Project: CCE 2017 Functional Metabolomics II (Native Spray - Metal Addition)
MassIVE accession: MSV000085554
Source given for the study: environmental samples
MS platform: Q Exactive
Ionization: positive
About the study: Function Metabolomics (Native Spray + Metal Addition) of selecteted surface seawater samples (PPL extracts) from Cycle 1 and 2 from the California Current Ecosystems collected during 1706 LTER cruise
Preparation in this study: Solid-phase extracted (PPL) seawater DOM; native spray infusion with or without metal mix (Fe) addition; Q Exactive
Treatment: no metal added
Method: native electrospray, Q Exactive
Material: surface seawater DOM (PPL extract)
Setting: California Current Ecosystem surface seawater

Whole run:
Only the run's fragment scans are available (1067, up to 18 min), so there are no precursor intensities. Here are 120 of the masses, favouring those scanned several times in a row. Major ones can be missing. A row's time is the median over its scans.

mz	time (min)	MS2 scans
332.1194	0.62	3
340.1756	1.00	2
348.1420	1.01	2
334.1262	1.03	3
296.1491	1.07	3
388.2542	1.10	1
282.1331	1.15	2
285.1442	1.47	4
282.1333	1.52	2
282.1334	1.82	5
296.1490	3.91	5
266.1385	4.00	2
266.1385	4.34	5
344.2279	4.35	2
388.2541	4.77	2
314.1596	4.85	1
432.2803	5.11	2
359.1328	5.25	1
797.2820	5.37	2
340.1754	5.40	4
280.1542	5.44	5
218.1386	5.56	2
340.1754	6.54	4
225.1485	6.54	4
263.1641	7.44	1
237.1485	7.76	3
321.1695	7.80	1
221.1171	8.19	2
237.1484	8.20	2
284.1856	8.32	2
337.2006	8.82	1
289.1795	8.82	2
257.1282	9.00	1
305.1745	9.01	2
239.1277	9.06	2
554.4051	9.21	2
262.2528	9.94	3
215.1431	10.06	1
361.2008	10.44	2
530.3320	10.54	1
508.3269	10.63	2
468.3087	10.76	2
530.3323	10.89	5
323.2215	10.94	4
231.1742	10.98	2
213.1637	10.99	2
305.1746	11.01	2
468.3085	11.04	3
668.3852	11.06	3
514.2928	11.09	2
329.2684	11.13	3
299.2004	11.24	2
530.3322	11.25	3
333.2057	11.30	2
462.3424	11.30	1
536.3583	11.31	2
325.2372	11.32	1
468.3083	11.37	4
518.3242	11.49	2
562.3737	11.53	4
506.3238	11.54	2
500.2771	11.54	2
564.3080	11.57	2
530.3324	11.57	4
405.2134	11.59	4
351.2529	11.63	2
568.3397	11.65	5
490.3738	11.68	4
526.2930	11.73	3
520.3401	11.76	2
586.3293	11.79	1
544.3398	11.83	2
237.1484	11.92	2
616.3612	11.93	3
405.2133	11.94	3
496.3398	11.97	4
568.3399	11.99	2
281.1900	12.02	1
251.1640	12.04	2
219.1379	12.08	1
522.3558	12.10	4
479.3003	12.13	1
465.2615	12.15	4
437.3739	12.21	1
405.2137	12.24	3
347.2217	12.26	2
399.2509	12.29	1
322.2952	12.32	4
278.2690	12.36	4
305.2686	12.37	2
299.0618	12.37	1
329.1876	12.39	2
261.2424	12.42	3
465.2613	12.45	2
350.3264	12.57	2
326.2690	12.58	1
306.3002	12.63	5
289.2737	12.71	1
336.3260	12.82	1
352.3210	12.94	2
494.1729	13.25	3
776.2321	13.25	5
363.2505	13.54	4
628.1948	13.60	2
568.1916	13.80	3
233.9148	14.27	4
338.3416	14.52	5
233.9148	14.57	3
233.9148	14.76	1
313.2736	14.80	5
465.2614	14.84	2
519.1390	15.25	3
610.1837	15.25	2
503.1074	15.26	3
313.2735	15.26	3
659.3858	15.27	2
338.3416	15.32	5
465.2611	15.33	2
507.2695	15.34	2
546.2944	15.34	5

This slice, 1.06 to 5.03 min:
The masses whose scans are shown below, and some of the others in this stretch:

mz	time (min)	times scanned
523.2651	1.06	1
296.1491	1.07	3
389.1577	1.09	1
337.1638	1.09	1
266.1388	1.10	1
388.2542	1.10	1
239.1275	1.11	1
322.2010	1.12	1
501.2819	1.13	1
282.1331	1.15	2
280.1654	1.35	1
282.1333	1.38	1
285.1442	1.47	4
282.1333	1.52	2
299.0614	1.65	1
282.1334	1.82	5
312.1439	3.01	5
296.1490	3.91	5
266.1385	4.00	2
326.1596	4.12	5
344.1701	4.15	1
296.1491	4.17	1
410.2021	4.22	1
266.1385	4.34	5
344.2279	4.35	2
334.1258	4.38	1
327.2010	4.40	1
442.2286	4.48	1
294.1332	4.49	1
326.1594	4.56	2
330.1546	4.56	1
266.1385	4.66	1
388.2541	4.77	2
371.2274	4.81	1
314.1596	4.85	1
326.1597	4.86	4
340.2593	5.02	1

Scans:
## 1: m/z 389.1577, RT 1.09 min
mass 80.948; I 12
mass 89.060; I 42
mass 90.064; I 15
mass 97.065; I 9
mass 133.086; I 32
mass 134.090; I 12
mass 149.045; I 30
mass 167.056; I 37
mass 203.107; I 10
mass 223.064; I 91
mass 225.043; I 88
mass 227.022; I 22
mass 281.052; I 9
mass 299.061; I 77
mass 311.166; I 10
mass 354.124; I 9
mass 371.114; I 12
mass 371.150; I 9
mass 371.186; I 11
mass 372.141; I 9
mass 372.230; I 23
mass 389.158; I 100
Ion formula probably C19H26NaO7+. This scan alone may not settle the call.

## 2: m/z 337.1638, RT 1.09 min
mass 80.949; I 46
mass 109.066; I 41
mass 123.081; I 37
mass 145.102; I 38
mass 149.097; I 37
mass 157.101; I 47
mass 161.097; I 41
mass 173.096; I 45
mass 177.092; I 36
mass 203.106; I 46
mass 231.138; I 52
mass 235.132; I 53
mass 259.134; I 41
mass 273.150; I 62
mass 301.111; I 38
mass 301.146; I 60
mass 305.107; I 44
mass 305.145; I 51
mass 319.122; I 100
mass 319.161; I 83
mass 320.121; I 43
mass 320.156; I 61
The ion is C18H25O6+. This scan alone may not settle the call. Estimated probability 0.98.
Assigned peaks: 273.150 C17H21O3+ (CH2O2 + H2O lost); 259.134 C16H19O3+ (C2H6O3 lost); 231.138 C15H19O2+ (C3H6O4 lost); 177.092 C11H13O2+ (C7H12O4 lost); 161.097 C11H13O+ (C7H12O5 lost); 157.101 C12H13+ (C6H12O6 lost); 149.097 C10H13O+ (C8H12O5 lost); 145.102 C11H13+ (C7H12O6 lost); 123.081 C8H11O+; 109.066 C7H9O+

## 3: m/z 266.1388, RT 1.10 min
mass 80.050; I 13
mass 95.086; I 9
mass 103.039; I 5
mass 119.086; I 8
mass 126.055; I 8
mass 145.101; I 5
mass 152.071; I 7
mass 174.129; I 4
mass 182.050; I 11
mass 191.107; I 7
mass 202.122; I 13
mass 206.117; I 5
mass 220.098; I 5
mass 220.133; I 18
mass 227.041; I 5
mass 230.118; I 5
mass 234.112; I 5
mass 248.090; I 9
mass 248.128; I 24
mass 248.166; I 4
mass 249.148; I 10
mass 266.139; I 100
The ion is C14H20NO4+. Estimated probability 0.99.
Assigned peaks: 266.139 C14H20NO4+ (precursor); 248.128 C14H18NO3+ (H2O lost); 234.112 C13H16NO3+ (CH4O lost); 230.118 C14H16NO2+ (2 H2O lost); 220.098 C12H14NO3+ (C2H6O lost); 202.122 C13H16NO+ (CH2O2 + H2O lost); 191.107 C12H15O2+ (C2H5NO2 lost); 174.129 C12H16N+ (C2H4O4 lost); 152.071 C8H10NO2+ (C6H10O2 lost); 145.101 C11H13+ (C3H7NO4 lost); 126.055 C6H8NO2+ (C8H12O2 lost); 119.086 C9H11+ (C5H9NO4 lost); 103.039 C4H7O3+ (C10H13NO lost); 95.086 C7H11+ (C7H9NO4 lost); 80.050 C5H6N+ (C9H14O4 lost)

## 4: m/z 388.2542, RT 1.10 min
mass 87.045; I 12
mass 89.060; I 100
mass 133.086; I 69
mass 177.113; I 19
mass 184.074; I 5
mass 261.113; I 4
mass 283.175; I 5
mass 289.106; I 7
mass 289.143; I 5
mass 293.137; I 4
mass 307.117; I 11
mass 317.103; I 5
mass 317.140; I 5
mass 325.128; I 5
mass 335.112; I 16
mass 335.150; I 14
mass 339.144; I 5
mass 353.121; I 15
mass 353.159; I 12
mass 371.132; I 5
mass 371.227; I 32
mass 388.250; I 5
Likely Octaethylene glycol, OCCOCCOCCOCCOCCOCCOCCOCCO or a close isomer (C16H34O9, [M+NH4]+). Estimated probability 0.82. Class: Organooxygen compounds.
Candidates for C16H34O9 [M+NH4]+, with the chance of each: Octaethylene glycol, OCCOCCOCCOCCOCCOCCOCCOCCO, p=29%; not listed, p=71%
Assigned peaks: 177.113 C8H17O4+; 133.086 C6H13O3+; 89.060 C4H9O2+; 87.045 C4H7O2+

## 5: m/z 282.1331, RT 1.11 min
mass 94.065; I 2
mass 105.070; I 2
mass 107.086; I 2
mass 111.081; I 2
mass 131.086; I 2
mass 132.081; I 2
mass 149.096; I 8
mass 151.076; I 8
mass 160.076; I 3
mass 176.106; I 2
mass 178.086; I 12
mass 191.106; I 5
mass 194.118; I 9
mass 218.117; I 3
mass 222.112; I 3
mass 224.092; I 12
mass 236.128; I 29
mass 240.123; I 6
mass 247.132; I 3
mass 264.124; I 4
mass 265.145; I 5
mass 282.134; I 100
Likely formula C14H19NO5 ([M+H]+, ion C14H20NO5+). Estimated probability 0.95. Class: Carboxylic acids and derivatives.
Candidates for C14H19NO5 [M+H]+, with the chance of each: CC(=O)C=CC=C(C)C1CNC(C(=O)O)C1CC(=O)O (in silico), p=22%; not listed, p=78%
Assigned peaks: 282.134 C14H20NO5+ (precursor); 264.124 C14H18NO4+ (H2O lost); 240.123 C12H18NO4+ (C2H2O lost); 236.128 C13H18NO3+ (CH2O2 lost); 224.092 C11H14NO4+ (C3H6O lost); 222.112 C12H16NO3+ (C2H4O2 lost); 194.118 C11H16NO2+ (C3H4O3 lost); 191.106 C12H15O2+ (C2H5NO3 lost); 178.086 C10H12NO2+ (C4H8O3 lost); 160.076 C10H10NO+ (C4H10O4 lost); 151.076 C9H11O2+ (C5H9NO3 lost); 149.096 C10H13O+ (C4H7NO4 lost); 132.081 C9H10N+ (C5H10O5 lost); 131.086 C10H11+ (C4H9NO5 lost); 111.081 C7H11O+ (C7H9NO4 lost); 107.086 C8H11+ (C6H9NO5 lost); 105.070 C8H9+ (C6H11NO5 lost); 94.065 C6H8N+ (C8H12O5 lost)

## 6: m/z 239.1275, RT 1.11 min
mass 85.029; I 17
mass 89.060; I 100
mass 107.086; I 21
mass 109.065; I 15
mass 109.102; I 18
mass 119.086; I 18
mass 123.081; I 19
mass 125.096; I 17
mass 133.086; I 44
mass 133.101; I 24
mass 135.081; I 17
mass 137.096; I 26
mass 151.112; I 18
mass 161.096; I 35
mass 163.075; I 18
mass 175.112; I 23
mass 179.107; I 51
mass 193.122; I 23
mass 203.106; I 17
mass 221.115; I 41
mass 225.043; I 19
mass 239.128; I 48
Likely formula C13H18O4 ([M+H]+, ion C13H19O4+). Estimated probability 0.92.
Assigned peaks: 239.128 C13H19O4+ (precursor); 179.107 C11H15O2+ (C2H4O2 lost); 175.112 C12H15O+ (CH2O2 + H2O lost); 163.075 C10H11O2+ (C3H8O2 lost); 161.096 C11H13O+ (C2H6O3 lost); 151.112 C10H15O+ (C3H4O3 lost); 137.096 C9H13O+ (C4H6O3 lost); 135.081 C9H11O+ (C4H8O3 lost); 133.101 C10H13+ (C3H6O4 lost); 133.086 C6H13O3+ (C7H6O lost); 125.096 C8H13O+ (C5H6O3 lost); 123.081 C8H11O+ (C5H8O3 lost); 119.086 C9H11+ (C4H8O4 lost); 109.102 C8H13+ (C5H6O4 lost); 109.065 C7H9O+ (C6H10O3 lost); 107.086 C8H11+ (C5H8O4 lost); 89.060 C4H9O2+ (C9H10O2 lost); 85.029 C4H5O2+ (C9H14O2 lost)

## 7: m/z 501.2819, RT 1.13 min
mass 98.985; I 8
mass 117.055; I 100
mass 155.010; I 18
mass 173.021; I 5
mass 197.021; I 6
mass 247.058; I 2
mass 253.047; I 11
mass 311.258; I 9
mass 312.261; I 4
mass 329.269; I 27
Tentatively the lipid LPG 16:0;O (C22H45O10P, [M+H]+). Estimated probability 0.75.
Assigned peaks: 329.269 C19H37O4+ (C3H9O6P lost); 311.258 C19H35O3+; 253.047 C8H14O7P+; 197.021 C5H10O6P+; 173.021 C3H10O6P+; 155.010 C3H8O5P+; 117.055 C5H9O3+; 98.985 H4O4P+

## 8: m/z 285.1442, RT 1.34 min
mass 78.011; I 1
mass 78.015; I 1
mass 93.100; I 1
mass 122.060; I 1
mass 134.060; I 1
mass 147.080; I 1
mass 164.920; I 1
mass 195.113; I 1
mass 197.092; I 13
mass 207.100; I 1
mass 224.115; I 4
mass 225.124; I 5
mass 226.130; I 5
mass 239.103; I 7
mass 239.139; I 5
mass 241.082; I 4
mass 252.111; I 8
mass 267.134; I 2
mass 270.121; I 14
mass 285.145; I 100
Level 3: C13H20N2O5 | [M+H]+ | Palythene or isomer | CC=CNC1=C(OC)C(=NCC(=O)O)CC(O)(CO)C1 Ambiguous: CCC=NC1=C(OC)C(=NCC(=O)O)CC(O)(CO)C1 fits too. Class: Organic acids and derivatives / Carboxylic acids and derivatives.
Assigned peaks: 285.145 C13H21N2O5+ (precursor); 270.121 C12H18N2O5+•; 239.103 C11H15N2O4+ (C2H6O lost); 197.092 C9H13N2O3+ (C4H8O2 lost); 195.113 C10H15N2O2+ (C3H6O3 lost)

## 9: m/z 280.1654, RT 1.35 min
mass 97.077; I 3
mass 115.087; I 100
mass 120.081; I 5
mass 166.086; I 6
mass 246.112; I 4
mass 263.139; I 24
Likely formula C14H21N3O3 ([M+H]+, ion C14H22N3O3+). Estimated probability 0.99. Class: Carboxylic acids and derivatives.
Candidates for C14H21N3O3 [M+H]+, with the chance of each: 2-[[(2R)-2,5-diaminopentanoyl]amino]-3-phenylpropanoic acid, NCCCC(N)C(=O)NC(Cc1ccccc1)C(=O)O (in silico), p=13%; not listed, p=87%
Assigned peaks: 263.139 C14H19N2O3+ (NH3 lost); 166.086 C9H12NO2+ (C5H10N2O lost); 120.081 C8H10N+ (C6H12N2O3 lost); 115.087 C5H11N2O+ (C9H11NO2 lost)

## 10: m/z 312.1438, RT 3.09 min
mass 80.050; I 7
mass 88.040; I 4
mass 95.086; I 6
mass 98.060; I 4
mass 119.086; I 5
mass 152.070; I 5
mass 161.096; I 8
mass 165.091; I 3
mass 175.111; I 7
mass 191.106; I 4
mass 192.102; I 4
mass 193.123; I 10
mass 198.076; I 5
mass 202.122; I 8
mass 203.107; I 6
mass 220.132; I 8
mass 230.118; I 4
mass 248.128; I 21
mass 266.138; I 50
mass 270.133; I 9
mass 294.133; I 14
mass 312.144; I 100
Likely formula C15H21NO6 ([M+H]+, ion C15H22NO6+).

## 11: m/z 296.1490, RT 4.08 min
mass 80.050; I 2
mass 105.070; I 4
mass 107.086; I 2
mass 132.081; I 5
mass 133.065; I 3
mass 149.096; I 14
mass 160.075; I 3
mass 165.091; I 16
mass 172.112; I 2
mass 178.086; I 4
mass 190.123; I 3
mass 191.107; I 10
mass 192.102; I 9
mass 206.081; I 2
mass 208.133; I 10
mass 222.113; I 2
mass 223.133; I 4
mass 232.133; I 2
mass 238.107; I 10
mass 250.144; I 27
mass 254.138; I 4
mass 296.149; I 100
Likely formula C15H21NO5 ([M+H]+, ion C15H22NO5+). Estimated probability 0.89.
Assigned peaks: 296.149 C15H22NO5+ (precursor); 250.144 C14H20NO3+ (CH2O2 lost); 238.107 C12H16NO4+ (C3H6O lost); 232.133 C14H18NO2+ (CH2O2 + H2O lost); 223.133 C13H19O3+ (C2H3NO2 lost); 222.113 C12H16NO3+ (C3H6O2 lost); 208.133 C12H18NO2+ (C3H4O3 lost); 206.081 C11H12NO3+ (C4H10O2 lost); 192.102 C11H14NO2+ (C4H8O3 lost); 191.107 C12H15O2+ (C3H7NO3 lost); 190.123 C12H16NO+ (C3H6O4 lost); 178.086 C10H12NO2+ (C5H10O3 lost); 172.112 C12H14N+ (C3H8O5 lost); 165.091 C10H13O2+ (C5H9NO3 lost); 160.075 C10H10NO+ (C5H12O4 lost); 149.096 C10H13O+ (C5H9NO4 lost); 133.065 C9H9O+ (C6H13NO4 lost); 132.081 C9H10N+ (C6H12O5 lost); 107.086 C8H11+ (C7H11NO5 lost); 105.070 C8H9+ (C7H13NO5 lost); 80.050 C5H6N+

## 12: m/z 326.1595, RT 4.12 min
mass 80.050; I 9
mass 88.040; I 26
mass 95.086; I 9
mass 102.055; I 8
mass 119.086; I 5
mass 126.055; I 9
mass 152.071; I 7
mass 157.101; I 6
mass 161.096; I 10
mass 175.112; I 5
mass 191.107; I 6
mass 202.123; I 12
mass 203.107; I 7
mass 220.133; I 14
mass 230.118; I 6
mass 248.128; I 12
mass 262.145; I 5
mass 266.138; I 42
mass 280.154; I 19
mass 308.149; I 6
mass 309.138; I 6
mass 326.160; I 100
Likely formula C16H23NO6 ([M+H]+, ion C16H24NO6+). Estimated probability 0.94. Class: Carboxylic acids and derivatives.
Assigned peaks: 326.160 C16H24NO6+ (precursor); 308.149 C16H22NO5+ (H2O lost); 262.145 C15H20NO3+ (CH2O2 + H2O lost); 248.128 C14H18NO3+ (C2H6O3 lost); 230.118 C14H16NO2+; 220.133 C13H18NO2+ (C3H6O4 lost); 203.107 C13H15O2+ (C3H9NO4 lost); 202.123 C13H16NO+ (C3H8O5 lost); 191.107 C12H15O2+ (C4H9NO4 lost); 175.112 C12H15O+ (C4H9NO5 lost); 161.096 C11H13O+ (C5H11NO5 lost); 157.101 C12H13+ (C4H11NO6 lost); 152.071 C8H10NO2+ (C8H14O4 lost); 126.055 C6H8NO2+; 119.086 C9H11+; 102.055 C4H8NO2+; 95.086 C7H11+; 88.040 C3H6NO2+; 80.050 C5H6N+

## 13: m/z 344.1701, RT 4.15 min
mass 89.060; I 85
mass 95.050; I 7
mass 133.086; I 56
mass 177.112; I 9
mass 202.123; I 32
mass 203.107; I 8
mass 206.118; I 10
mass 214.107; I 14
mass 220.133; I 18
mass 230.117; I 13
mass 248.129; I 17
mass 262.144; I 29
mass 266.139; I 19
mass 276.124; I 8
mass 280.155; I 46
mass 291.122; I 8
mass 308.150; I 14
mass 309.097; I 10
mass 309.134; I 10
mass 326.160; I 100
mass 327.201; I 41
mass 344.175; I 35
The ion is C16H26NO7+. Estimated probability 0.99.
Assigned peaks: 344.175 C16H26NO7+ (precursor); 326.160 C16H24NO6+ (H2O lost); 309.134 C16H21O6+ (H2O + NH3 lost); 308.150 C16H22NO5+ (2 H2O lost); 280.155 C15H22NO4+ (CH2O2 + H2O lost); 276.124 C15H18NO4+; 266.139 C14H20NO4+ (C2H6O3 lost); 262.144 C15H20NO3+; 248.129 C14H18NO3+; 206.118 C12H16NO2+ (C4H10O5 lost); 203.107 C13H15O2+; 202.123 C13H16NO+; 177.112 C8H17O4+ (C8H9NO3 lost); 133.086 C6H13O3+; 95.050 C6H7O+; 89.060 C4H9O2+

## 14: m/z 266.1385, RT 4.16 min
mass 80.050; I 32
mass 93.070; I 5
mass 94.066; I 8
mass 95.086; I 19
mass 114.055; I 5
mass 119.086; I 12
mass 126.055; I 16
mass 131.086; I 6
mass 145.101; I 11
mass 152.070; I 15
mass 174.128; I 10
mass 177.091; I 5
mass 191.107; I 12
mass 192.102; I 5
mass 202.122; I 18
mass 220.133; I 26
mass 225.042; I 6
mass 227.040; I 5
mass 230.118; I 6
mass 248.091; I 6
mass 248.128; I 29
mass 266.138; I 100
The ion is C14H20NO4+. Estimated probability 0.99.
Assigned peaks: 266.138 C14H20NO4+ (precursor); 230.118 C14H16NO2+ (2 H2O lost); 220.133 C13H18NO2+ (CH2O2 lost); 192.102 C11H14NO2+ (C3H6O2 lost); 191.107 C12H15O2+ (C2H5NO2 lost); 177.091 C11H13O2+ (C3H7NO2 lost); 174.128 C12H16N+ (C2H4O4 lost); 152.070 C8H10NO2+ (C6H10O2 lost); 145.101 C11H13+ (C3H7NO4 lost); 131.086 C10H11+ (C4H9NO4 lost); 126.055 C6H8NO2+ (C8H12O2 lost); 119.086 C9H11+ (C5H9NO4 lost); 114.055 C5H8NO2+ (C9H12O2 lost); 95.086 C7H11+ (C7H9NO4 lost); 94.066 C6H8N+ (C8H12O4 lost); 93.070 C7H9+ (C7H11NO4 lost); 80.050 C5H6N+ (C9H14O4 lost)

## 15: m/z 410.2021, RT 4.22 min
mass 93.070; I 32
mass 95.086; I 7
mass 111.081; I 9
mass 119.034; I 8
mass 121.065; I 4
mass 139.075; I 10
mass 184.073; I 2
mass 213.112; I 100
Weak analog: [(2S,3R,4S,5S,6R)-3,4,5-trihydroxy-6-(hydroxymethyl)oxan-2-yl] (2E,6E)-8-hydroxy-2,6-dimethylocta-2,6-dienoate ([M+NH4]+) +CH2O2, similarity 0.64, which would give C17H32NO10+. Formula candidates: C17H32NO10+ 0.90. Top candidate: [M+NH4]+ of C17H28O10. Under C17H32NO10+: fragments: 213.112 C11H17O4+, 139.075 C8H11O2+, 119.034 C4H7O4+, 111.081 C7H11O+, 95.086 C7H11+, 93.070 C7H9+.

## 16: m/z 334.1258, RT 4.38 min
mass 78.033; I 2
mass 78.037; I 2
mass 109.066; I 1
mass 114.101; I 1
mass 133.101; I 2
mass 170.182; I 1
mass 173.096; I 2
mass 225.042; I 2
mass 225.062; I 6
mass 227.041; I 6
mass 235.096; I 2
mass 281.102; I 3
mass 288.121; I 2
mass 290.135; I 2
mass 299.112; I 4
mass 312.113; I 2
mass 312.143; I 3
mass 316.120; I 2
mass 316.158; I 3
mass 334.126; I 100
Tentatively Domoic acid, CC(=CC=CC(C)C(=O)O)C1CNC(C(=O)O)C1CC(=O)O or a related isomer (C15H21NO6, [M+Na]+).

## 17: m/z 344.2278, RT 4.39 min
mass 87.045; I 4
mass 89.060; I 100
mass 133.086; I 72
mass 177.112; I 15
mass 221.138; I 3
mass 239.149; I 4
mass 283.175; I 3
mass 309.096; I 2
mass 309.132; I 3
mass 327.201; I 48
C14H30O8, seen as [M+NH4]+; assigned to heptaethylene glycol, OCCOCCOCCOCCOCCOCCOCCO. Estimated probability 0.96. Class: Organooxygen compounds.
Candidates for C14H30O8 [M+NH4]+, with the chance of each: heptaethylene glycol, OCCOCCOCCOCCOCCOCCOCCO, p=96%; not listed, p=4%
Assigned peaks: 327.201 C14H31O8+ (NH3 lost); 177.112 C8H17O4+ (piece *CCOCCOCCOCCO); 133.086 C6H13O3+ (piece *CCOCCOCCO); 89.060 C4H9O2+ (piece *CCOCCO)

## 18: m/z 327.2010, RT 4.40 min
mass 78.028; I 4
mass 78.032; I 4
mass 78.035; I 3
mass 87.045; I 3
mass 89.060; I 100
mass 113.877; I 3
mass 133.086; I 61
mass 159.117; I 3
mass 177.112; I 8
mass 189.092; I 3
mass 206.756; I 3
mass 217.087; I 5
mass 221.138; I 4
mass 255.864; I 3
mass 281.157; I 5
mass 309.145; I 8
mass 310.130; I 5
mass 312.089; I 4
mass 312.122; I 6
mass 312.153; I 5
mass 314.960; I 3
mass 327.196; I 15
Elutes with scan 17, and the two masses fit one molecule, C14H30O8, as [M+NH4]+ there and [M+H]+ here. Tentatively heptaethylene glycol, OCCOCCOCCOCCOCCOCCOCCO or a related isomer (C14H30O8, [M+H]+). Estimated probability 0.67.
Candidates for C14H30O8 [M+H]+, with the chance of each: heptaethylene glycol, OCCOCCOCCOCCOCCOCCOCCO, p=13%; not listed, p=87%
Assigned peaks: 177.112 C8H17O4+ (C6H14O4 lost); 133.086 C6H13O3+ (C8H18O5 lost); 89.060 C4H9O2+

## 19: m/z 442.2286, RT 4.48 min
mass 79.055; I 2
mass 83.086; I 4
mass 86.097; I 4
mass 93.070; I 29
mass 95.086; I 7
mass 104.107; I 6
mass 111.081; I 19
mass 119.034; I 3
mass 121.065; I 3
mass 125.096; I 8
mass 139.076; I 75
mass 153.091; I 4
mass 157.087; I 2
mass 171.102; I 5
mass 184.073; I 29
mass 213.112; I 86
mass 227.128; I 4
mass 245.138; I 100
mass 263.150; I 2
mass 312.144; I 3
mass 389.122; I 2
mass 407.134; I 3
Likely formula C18H32O11 ([M+NH4]+, ion C18H36NO11+). Estimated probability 0.82.
Assigned peaks: 245.138 C12H21O5+ (C6H15NO6 lost); 227.128 C12H19O4+; 213.112 C11H17O4+; 171.102 C9H15O3+; 153.091 C9H13O2+; 139.076 C8H11O2+; 125.096 C8H13O+; 111.081 C7H11O+; 95.086 C7H11+; 93.070 C7H9+

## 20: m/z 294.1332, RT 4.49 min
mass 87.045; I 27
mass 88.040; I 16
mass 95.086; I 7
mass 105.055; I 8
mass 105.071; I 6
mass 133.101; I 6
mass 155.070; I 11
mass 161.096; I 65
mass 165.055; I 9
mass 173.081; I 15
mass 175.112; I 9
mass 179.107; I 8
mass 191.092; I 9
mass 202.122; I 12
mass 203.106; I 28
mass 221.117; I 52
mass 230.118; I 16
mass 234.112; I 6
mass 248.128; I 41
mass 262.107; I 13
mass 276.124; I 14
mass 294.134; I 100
The ion is C15H20NO5+. Estimated probability 1.00. Class: Carboxylic acids and derivatives.
Candidates for C15H21NO6 [M+H-H2O]+, with the chance of each: Domoic acid, CC(=CC=CC(C)C(=O)O)C1CNC(C(=O)O)C1CC(=O)O, p=17%; not listed, p=83%
Assigned peaks: 294.134 C15H20NO5+ (precursor); 276.124 C15H18NO4+ (H2O lost); 248.128 C14H18NO3+ (CH2O2 lost); 234.112 C13H16NO3+ (C2H4O2 lost); 230.118 C14H16NO2+ (CH2O2 + H2O lost); 221.117 C13H17O3+ (C2H3NO2 lost); 203.106 C13H15O2+ (C2H5NO3 lost); 202.122 C13H16NO+ (C2H4O4 lost); 191.092 C8H15O5+ (C7H5N lost); 179.107 C11H15O2+ (C4H5NO3 lost); 175.112 C12H15O+ (C3H5NO4 lost); 173.081 C8H13O4+ (C7H7NO lost); 165.055 C9H9O3+ (C6H11NO2 lost); 161.096 C11H13O+ (C4H7NO4 lost); 155.070 C8H11O3+ (C7H9NO2 lost); 133.101 C10H13+ (C5H7NO5 lost); 105.071 C8H9+ (C7H11NO5 lost); 105.055 C4H9O3+ (C11H11NO2 lost); 95.086 C7H11+ (C8H9NO5 lost); 88.040 C3H6NO2+; 87.045 C4H7O2+

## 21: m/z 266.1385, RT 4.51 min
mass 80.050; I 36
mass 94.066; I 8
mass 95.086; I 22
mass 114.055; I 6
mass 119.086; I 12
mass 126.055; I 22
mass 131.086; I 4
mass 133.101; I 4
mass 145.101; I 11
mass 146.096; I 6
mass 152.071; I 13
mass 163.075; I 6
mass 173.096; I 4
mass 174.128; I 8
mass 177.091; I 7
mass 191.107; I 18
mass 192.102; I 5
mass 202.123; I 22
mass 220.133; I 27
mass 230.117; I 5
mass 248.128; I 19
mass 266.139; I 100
Level 3: related to the [M+H]+ ion of 3-Pyrrolidineacetic acid, 2-carboxy-4-[(1Z,3E,5R)-5-carboxy-1-methyl-1,3-hexadien-1-yl]-, (2S,3S,4S)-, CC(=CC=CC(C)C(=O)O)C1CNC(C(=O)O)C1CC(=O)O, with -CH2O2 (-46.0055 Da). Formula C14H19NO4, [M+H]+. The scaffold is a hypothesis.
Assigned peaks: 266.139 C14H20NO4+ (precursor); 248.128 C14H18NO3+ (H2O lost); 230.117 C14H16NO2+ (2 H2O lost); 220.133 C13H18NO2+ (CH2O2 lost); 202.123 C13H16NO+ (CH2O2 + H2O lost); 192.102 C11H14NO2+ (C3H6O2 lost); 191.107 C12H15O2+ (C2H5NO2 lost); 174.128 C12H16N+ (C2H4O4 lost); 173.096 C12H13O+ (C2H7NO3 lost); 152.071 C8H10NO2+ (C6H10O2 lost); 146.096 C10H12N+ (C4H8O4 lost); 145.101 C11H13+ (C3H7NO4 lost); 133.101 C10H13+ (C4H7NO4 lost); 131.086 C10H11+ (C4H9NO4 lost); 126.055 C6H8NO2+ (C8H12O2 lost); 119.086 C9H11+ (C5H9NO4 lost); 95.086 C7H11+ (C7H9NO4 lost); 94.066 C6H8N+ (C8H12O4 lost); 80.050 C5H6N+ (C9H14O4 lost)

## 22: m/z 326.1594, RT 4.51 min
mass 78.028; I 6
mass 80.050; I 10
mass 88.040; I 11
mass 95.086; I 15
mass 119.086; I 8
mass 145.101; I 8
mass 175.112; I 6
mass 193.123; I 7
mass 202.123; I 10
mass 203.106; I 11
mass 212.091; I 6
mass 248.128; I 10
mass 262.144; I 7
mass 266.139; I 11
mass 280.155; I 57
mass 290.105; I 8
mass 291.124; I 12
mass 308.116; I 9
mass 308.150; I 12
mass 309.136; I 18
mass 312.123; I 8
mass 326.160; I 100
Likely formula C16H23NO6 ([M+H]+, ion C16H24NO6+). Estimated probability 0.95. Class: Carboxylic acids and derivatives.
Assigned peaks: 326.160 C16H24NO6+ (precursor); 308.150 C16H22NO5+ (H2O lost); 291.124 C16H19O5+ (H2O + NH3 lost); 280.155 C15H22NO4+ (CH2O2 lost); 266.139 C14H20NO4+ (C2H4O2 lost); 262.144 C15H20NO3+ (CH2O2 + H2O lost); 248.128 C14H18NO3+ (C2H6O3 lost); 212.091 C10H14NO4+ (C6H10O2 lost); 203.106 C13H15O2+ (C3H9NO4 lost); 202.123 C13H16NO+ (C3H8O5 lost); 193.123 C12H17O2+ (C4H7NO4 lost); 175.112 C12H15O+ (C4H9NO5 lost); 145.101 C11H13+ (C5H11NO6 lost); 119.086 C9H11+; 95.086 C7H11+; 88.040 C3H6NO2+; 80.050 C5H6N+

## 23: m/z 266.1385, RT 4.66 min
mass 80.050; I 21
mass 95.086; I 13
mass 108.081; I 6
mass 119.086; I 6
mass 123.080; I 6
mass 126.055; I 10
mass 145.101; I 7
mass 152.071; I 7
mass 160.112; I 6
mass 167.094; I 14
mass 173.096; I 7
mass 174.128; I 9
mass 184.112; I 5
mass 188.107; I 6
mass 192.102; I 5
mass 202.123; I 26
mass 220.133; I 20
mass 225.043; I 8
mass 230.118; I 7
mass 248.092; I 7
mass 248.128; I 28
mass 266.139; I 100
The ion is C14H20NO4+. May be an in-source fragment. Estimated probability 0.99.
Assigned peaks: 266.139 C14H20NO4+ (precursor); 230.118 C14H16NO2+ (2 H2O lost); 220.133 C13H18NO2+ (CH2O2 lost); 202.123 C13H16NO+ (CH2O2 + H2O lost); 192.102 C11H14NO2+ (C3H6O2 lost); 188.107 C12H14NO+ (C2H6O3 lost); 184.112 C13H14N+; 174.128 C12H16N+ (C2H4O4 lost); 173.096 C12H13O+ (C2H7NO3 lost); 167.094 C9H13NO2+•; 160.112 C11H14N+ (C3H6O4 lost); 152.071 C8H10NO2+ (C6H10O2 lost); 145.101 C11H13+ (C3H7NO4 lost); 126.055 C6H8NO2+ (C8H12O2 lost); 123.080 C8H11O+ (C6H9NO3 lost); 119.086 C9H11+ (C5H9NO4 lost); 108.081 C7H10N+ (C7H10O4 lost); 95.086 C7H11+ (C7H9NO4 lost); 80.050 C5H6N+ (C9H14O4 lost)

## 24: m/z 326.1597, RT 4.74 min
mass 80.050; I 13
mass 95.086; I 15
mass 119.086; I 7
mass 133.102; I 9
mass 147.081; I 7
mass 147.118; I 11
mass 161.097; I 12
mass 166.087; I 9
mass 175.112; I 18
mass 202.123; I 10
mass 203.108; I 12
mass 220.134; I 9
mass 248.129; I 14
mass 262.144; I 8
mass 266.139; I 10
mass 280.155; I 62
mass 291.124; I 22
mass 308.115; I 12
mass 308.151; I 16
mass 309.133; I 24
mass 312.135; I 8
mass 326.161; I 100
Likely formula C16H23NO6 ([M+H]+, ion C16H24NO6+). Estimated probability 0.96. Class: Carboxylic acids and derivatives.
Assigned peaks: 326.161 C16H24NO6+ (precursor); 308.151 C16H22NO5+ (H2O lost); 291.124 C16H19O5+ (H2O + NH3 lost); 280.155 C15H22NO4+ (CH2O2 lost); 266.139 C14H20NO4+ (C2H4O2 lost); 262.144 C15H20NO3+ (CH2O2 + H2O lost); 248.129 C14H18NO3+ (C2H6O3 lost); 220.134 C13H18NO2+ (C3H6O4 lost); 203.108 C13H15O2+ (C3H9NO4 lost); 202.123 C13H16NO+ (C3H8O5 lost); 175.112 C12H15O+ (C4H9NO5 lost); 166.087 C9H12NO2+ (C7H12O4 lost); 161.097 C11H13O+ (C5H11NO5 lost); 147.118 C11H15+ (C5H9NO6 lost); 147.081 C10H11O+ (C6H13NO5 lost); 133.102 C10H13+ (C6H11NO6 lost); 119.086 C9H11+; 95.086 C7H11+; 80.050 C5H6N+

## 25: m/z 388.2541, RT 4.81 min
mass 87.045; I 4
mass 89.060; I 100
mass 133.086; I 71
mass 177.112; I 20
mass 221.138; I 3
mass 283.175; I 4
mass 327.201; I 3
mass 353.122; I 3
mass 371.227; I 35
C16H34O9, seen as [M+NH4]+; assigned to Octaethylene glycol, OCCOCCOCCOCCOCCOCCOCCOCCO. Estimated probability 0.91. Class: Organooxygen compounds.
Candidates for C16H34O9 [M+NH4]+, with the chance of each: Octaethylene glycol, OCCOCCOCCOCCOCCOCCOCCOCCO, p=91%; not listed, p=9%
Assigned peaks: 371.227 C16H35O9+ (NH3 lost); 283.175 C12H27O7+ (piece *OCCOCCOCCOCCOCCOCCO); 177.112 C8H17O4+ (piece *CCOCCOCCOCCO); 133.086 C6H13O3+ (piece *CCOCCOCCO); 89.060 C4H9O2+ (piece *CCOCCO)

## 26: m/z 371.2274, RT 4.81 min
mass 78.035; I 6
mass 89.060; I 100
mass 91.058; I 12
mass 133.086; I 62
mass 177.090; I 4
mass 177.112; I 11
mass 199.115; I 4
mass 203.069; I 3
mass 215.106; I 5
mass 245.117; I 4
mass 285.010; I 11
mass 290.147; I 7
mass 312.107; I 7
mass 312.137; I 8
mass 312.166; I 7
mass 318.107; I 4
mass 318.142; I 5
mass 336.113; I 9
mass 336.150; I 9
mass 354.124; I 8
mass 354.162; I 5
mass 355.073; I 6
Appears at about the same time as scan 25, and the two masses fit one molecule, C16H34O9, as [M+NH4]+ there and [M+H]+ here. The ion is then C16H35O9+.
Assigned peaks: 177.112 C8H17O4+ (C8H18O5 lost); 133.086 C6H13O3+; 89.060 C4H9O2+

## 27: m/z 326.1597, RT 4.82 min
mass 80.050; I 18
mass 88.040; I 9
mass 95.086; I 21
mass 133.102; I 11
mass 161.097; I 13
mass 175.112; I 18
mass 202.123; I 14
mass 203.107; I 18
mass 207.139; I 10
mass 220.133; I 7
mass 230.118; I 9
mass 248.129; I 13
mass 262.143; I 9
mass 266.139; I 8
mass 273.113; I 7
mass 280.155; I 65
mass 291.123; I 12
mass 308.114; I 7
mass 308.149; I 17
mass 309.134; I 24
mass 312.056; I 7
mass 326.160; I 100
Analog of 3-Pyrrolidineacetic acid, 2-carboxy-4-[(1Z,3E,5R)-5-carboxy-1-methyl-1,3-hexadien-1-yl]-, (2S,3S,4S)- (CC(=CC=CC(C)C(=O)O)C1CNC(C(=O)O)C1CC(=O)O); mass difference +14.0157, +CH2. Formula C16H23NO6, [M+H]+. The scaffold is a hypothesis.
Assigned peaks: 326.160 C16H24NO6+ (precursor); 308.149 C16H22NO5+ (H2O lost); 280.155 C15H22NO4+ (CH2O2 lost); 266.139 C14H20NO4+ (C2H4O2 lost); 248.129 C14H18NO3+ (C2H6O3 lost); 230.118 C14H16NO2+; 220.133 C13H18NO2+ (C3H6O4 lost); 207.139 C13H19O2+ (C3H5NO4 lost); 203.107 C13H15O2+ (C3H9NO4 lost); 202.123 C13H16NO+ (C3H8O5 lost); 175.112 C12H15O+ (C4H9NO5 lost); 161.097 C11H13O+ (C5H11NO5 lost); 133.102 C10H13+ (C6H11NO6 lost); 95.086 C7H11+; 88.040 C3H6NO2+; 80.050 C5H6N+

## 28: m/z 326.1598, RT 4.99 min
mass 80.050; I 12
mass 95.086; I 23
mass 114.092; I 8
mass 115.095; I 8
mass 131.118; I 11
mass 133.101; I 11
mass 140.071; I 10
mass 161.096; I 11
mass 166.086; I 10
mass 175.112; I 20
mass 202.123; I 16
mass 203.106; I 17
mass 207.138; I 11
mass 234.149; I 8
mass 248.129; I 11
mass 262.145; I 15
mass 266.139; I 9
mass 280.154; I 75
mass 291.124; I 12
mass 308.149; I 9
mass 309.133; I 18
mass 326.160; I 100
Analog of 3-Pyrrolidineacetic acid, 2-carboxy-4-[(1Z,3E,5R)-5-carboxy-1-methyl-1,3-hexadien-1-yl]-, (2S,3S,4S)- (CC(=CC=CC(C)C(=O)O)C1CNC(C(=O)O)C1CC(=O)O); mass difference +14.0157, +CH2. That gives C16H23NO6 ([M+H]+). The scaffold is a hypothesis.
Assigned peaks: 326.160 C16H24NO6+ (precursor); 308.149 C16H22NO5+ (H2O lost); 280.154 C15H22NO4+ (CH2O2 lost); 266.139 C14H20NO4+ (C2H4O2 lost); 262.145 C15H20NO3+ (CH2O2 + H2O lost); 248.129 C14H18NO3+ (C2H6O3 lost); 234.149 C14H20NO2+ (C2H4O4 lost); 207.138 C13H19O2+ (C3H5NO4 lost); 203.106 C13H15O2+ (C3H9NO4 lost); 202.123 C13H16NO+ (C3H8O5 lost); 175.112 C12H15O+ (C4H9NO5 lost); 166.086 C9H12NO2+ (C7H12O4 lost); 161.096 C11H13O+ (C5H11NO5 lost); 140.071 C7H10NO2+ (C9H14O4 lost); 133.101 C10H13+ (C6H11NO6 lost); 95.086 C7H11+; 80.050 C5H6N+

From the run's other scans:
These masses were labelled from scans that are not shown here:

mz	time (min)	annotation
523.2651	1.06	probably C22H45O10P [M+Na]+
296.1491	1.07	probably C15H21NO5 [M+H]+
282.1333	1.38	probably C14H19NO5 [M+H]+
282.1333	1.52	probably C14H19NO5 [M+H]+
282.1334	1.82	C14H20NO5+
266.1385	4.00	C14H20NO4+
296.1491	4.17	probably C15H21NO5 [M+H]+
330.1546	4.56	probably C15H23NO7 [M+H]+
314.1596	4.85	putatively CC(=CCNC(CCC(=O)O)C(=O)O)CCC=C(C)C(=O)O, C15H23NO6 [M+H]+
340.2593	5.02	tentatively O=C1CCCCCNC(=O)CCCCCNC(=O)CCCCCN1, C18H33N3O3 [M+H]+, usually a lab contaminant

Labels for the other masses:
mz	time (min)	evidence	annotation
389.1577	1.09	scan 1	tentatively C19H26NaO7+
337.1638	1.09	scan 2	probably C18H25O6+
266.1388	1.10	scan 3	C14H20NO4+
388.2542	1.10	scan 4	likely Octaethylene glycol or an isomer, C16H34O9 [M+NH4]+, usually a lab contaminant
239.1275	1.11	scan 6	probably C13H18O4 [M+H]+
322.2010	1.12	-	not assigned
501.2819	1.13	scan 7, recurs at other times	tentatively LPG 16:0;O, C22H45O10P [M+H]+ (perhaps background, or a peak's tail)
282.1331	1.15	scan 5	probably C14H19NO5 [M+H]+
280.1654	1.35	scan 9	probably C14H21N3O3 [M+H]+
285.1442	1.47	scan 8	tentatively Palythene or an isomer, C13H20N2O5 [M+H]+
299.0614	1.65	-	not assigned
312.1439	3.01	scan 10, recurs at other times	probably C15H21NO6 [M+H]+ (perhaps background, or a peak's tail)
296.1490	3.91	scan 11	probably C15H21NO5 [M+H]+
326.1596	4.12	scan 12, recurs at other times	probably C16H23NO6 [M+H]+ (perhaps background, or a peak's tail)
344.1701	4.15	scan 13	C16H26NO7+
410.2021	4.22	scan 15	not assigned
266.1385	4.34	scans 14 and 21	probably C14H19NO4 [M+H]+
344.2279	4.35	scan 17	heptaethylene glycol, C14H30O8 [M+NH4]+, usually a lab contaminant
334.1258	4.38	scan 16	tentatively Domoic acid or an isomer, C15H21NO6 [M+Na]+
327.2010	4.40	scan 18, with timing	probably [M+H]+ of the molecule that gives 344.2279 (heptaethylene glycol), usually a lab contaminant
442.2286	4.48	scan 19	probably C18H32O11 [M+NH4]+
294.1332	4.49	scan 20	C15H20NO5+
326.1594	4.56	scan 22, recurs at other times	probably C16H23NO6 [M+H]+ (perhaps background, or a peak's tail)
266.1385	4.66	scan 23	C14H20NO4+
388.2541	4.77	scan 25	Octaethylene glycol, C16H34O9 [M+NH4]+, usually a lab contaminant
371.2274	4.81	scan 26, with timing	probably [M+H]+ of the molecule that gives 388.2541 (Octaethylene glycol), usually a lab contaminant
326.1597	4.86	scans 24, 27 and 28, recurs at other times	probably C16H23NO6 [M+H]+ (perhaps background, or a peak's tail)

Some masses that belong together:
- At 4.35 min, 2 masses probably come from one molecule, heptaethylene glycol (C14H30O8), usually a lab contaminant: 344.2279 [M+NH4]+ and 327.2010 [M+H]+.
- At 4.77 min, 2 masses probably come from one molecule, Octaethylene glycol (C16H34O9), usually a lab contaminant: 388.2541 [M+NH4]+ and 371.2274 [M+H]+.